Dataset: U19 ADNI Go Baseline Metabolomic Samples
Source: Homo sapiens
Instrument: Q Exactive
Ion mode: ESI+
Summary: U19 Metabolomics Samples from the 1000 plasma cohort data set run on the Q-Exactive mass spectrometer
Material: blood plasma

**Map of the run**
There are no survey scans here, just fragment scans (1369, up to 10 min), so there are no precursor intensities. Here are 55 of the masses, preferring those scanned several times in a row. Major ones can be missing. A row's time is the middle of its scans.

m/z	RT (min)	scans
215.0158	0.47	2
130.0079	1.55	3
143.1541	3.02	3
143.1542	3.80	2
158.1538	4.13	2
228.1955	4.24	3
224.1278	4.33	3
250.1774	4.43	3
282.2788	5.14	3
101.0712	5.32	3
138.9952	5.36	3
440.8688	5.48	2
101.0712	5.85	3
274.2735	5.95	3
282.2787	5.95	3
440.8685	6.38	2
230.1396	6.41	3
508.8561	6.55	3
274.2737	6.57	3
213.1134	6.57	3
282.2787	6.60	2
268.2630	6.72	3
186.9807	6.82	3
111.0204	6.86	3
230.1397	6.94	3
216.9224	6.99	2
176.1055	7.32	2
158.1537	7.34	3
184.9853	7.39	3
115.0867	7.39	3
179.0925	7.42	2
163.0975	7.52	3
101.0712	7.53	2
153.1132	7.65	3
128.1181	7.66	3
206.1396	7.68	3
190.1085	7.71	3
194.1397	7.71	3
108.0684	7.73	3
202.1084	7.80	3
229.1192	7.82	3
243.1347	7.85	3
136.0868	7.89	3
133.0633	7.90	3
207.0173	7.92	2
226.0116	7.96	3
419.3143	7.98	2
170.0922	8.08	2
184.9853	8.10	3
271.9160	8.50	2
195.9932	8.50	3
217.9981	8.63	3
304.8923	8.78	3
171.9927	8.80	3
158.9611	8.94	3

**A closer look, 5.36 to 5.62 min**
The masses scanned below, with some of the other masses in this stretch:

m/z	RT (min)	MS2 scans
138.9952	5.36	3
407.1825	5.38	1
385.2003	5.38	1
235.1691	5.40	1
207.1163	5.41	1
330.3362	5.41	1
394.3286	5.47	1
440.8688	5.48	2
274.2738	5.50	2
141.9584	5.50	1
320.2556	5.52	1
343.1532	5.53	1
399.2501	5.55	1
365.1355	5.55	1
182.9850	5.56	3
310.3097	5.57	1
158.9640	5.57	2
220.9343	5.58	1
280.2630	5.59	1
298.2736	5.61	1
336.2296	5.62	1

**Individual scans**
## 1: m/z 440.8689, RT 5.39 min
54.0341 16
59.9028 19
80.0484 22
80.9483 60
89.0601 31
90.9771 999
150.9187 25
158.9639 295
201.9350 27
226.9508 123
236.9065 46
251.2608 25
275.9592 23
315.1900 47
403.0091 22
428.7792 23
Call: Reads as inorganic or metal-containing ion.

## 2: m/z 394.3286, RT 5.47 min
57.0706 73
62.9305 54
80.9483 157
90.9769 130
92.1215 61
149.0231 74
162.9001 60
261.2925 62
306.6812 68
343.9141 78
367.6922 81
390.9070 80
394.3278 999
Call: The ion is C22H45NNaO3+. This ion alone may not settle the call.

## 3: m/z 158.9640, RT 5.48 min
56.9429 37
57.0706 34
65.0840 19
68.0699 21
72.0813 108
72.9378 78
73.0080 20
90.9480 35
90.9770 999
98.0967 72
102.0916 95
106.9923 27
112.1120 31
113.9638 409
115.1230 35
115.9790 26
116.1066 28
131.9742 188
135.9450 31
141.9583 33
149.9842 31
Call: Reads as salt cluster ion.

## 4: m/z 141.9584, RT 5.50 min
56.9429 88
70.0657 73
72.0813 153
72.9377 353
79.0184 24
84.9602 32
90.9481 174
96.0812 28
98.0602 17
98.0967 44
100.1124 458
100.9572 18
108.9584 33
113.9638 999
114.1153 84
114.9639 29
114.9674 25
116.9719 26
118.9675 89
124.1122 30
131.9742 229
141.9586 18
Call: Reads as inorganic or metal-containing ion.

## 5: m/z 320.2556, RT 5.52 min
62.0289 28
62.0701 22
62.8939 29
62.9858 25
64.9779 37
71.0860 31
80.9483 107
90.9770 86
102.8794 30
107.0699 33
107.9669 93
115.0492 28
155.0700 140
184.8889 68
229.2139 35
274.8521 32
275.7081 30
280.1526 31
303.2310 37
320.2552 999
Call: The ion is C18H35NNaO2+. This ion alone may not settle the call.

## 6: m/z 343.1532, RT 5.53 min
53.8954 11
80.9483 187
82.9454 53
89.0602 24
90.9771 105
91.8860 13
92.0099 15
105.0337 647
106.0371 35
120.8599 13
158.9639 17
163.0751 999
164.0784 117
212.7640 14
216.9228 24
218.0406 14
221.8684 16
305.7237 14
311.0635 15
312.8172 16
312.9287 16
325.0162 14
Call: Tentatively Di(propylene glycol) dibenzoate, CC(COCC(C)OC(=O)c1ccccc1)OC(=O)c1ccccc1 or a related isomer (C20H22O5, [M+H]+). This scan alone may not settle the call.
Structure candidates for C20H22O5 [M+H]+, most likely first:
  Di(propylene glycol) dibenzoate, CC(COCC(C)OC(=O)c1ccccc1)OC(=O)c1ccccc1: 0.39
  2-(2-benzoyloxypropoxy)propyl benzoate, CC(COC(=O)c1ccccc1)OCC(C)OC(=O)c1ccccc1: 0.21
  3-(3-benzoyloxypropoxy)propyl benzoate, O=C(OCCCOCCCOC(=O)c1ccccc1)c1ccccc1: 0.10
  something else: 0.30
Peak assignments:
  m/z 105.0337 C7H5O+
  m/z 163.0751 C10H11O2+

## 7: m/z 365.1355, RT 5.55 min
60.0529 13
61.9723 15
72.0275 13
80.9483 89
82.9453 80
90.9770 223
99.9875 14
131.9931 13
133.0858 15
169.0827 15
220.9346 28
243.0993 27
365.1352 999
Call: Elutes with scan 6, and together they fit one molecule, C20H22O5, as [M+H]+ there and [M+Na]+ here. So this ion is probably C20H22NaO5+.

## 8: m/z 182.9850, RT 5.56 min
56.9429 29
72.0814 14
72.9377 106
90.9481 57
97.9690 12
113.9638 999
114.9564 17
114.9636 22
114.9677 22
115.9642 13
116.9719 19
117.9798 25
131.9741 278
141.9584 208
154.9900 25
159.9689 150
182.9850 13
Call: Reads as inorganic or metal-containing ion.

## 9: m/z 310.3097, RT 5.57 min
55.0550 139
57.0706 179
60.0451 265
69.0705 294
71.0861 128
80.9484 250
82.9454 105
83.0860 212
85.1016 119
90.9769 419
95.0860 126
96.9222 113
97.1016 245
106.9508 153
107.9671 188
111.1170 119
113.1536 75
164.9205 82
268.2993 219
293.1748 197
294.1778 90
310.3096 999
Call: Likely formula C20H39NO ([M+H]+, ion C20H40NO+).
Structure candidates for C20H39NO [M+H]+, most likely first:
  N-[(Z)-octadec-9-enyl]acetamide, CCCCCCCCC=CCCCCCCCCNC(C)=O: 0.33
  something else: 0.67
Peak assignments:
  m/z 55.0550 C4H7+
  m/z 57.0706 C4H9+
  m/z 60.0451 C2H6NO+
  m/z 69.0705 C5H9+
  m/z 71.0861 C5H11+
  m/z 83.0860 C6H11+
  m/z 85.1016 C6H13+
  m/z 95.0860 C7H11+
  m/z 97.1016 C7H13+
  m/z 111.1170 C8H15+
  m/z 268.2993 C18H38N+ (C2H2O lost)
  m/z 310.3096 precursor

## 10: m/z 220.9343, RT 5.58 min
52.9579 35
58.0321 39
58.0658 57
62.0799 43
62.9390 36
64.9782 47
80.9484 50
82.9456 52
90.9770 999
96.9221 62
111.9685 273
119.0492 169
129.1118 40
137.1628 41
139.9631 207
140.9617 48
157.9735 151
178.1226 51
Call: Reads as inorganic or metal-containing ion.

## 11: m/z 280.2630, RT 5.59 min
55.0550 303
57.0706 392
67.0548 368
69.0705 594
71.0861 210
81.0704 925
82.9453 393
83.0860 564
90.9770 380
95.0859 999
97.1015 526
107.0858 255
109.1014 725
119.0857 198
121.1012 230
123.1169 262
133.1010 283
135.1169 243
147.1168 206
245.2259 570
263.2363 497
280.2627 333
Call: The ion is C18H34NO+. Likely class: Fatty Acyls.
Peak assignments:
  m/z 55.0550 C4H7+
  m/z 57.0706 C4H9+
  m/z 67.0548 C5H7+
  m/z 69.0705 C5H9+
  m/z 71.0861 C5H11+
  m/z 81.0704 C6H9+
  m/z 83.0860 C6H11+
  m/z 95.0859 C7H11+
  m/z 97.1015 C7H13+
  m/z 107.0858 C8H11+
  m/z 109.1014 C8H13+
  m/z 119.0857 C9H11+
  m/z 121.1012 C9H13+
  m/z 123.1169 C9H15+
  m/z 133.1010 C10H13+
  m/z 135.1169 C10H15+
  m/z 147.1168 C11H15+
  m/z 245.2259 C18H29+ (H2O + NH3 lost)
  m/z 263.2363 C18H31O+ (NH3 lost)
  m/z 280.2627 precursor

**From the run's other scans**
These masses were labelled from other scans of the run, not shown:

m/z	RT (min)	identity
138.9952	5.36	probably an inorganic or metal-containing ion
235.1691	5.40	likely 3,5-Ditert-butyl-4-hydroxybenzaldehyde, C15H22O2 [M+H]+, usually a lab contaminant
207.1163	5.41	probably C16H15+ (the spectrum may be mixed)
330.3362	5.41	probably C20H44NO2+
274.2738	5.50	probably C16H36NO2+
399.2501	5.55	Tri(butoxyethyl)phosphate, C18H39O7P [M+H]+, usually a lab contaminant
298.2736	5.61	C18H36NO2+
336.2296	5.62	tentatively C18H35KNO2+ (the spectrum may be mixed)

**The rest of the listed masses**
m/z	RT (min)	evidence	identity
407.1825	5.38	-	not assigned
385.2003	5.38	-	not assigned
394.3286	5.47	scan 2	probably C22H45NNaO3+
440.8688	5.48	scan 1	probably an inorganic or metal-containing ion
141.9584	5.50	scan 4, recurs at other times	probably an inorganic or metal-containing ion (perhaps background, or a peak's tail)
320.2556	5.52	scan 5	probably C18H35NNaO2+
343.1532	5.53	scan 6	tentatively Di(propylene glycol) dibenzoate or an isomer, C20H22O5 [M+H]+, usually a lab contaminant
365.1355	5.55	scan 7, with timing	probably [M+Na]+ of the molecule that gives 343.1532 (tentatively Di(propylene glycol) dibenzoate or an isomer), usually a lab contaminant
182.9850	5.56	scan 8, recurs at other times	probably an inorganic or metal-containing ion (perhaps background, or a peak's tail)
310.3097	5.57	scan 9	probably C20H39NO [M+H]+
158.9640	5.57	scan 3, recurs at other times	probably a salt cluster ion (perhaps background, or a peak's tail)
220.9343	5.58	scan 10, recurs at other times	probably an inorganic or metal-containing ion (perhaps background, or a peak's tail)
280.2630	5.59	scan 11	C18H34NO+

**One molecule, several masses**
- At 5.53 min, 2 masses probably come from one molecule, tentatively Di(propylene glycol) dibenzoate or an isomer (C20H22O5), usually a lab contaminant: 343.1532 [M+H]+ and 365.1355 [M+Na]+.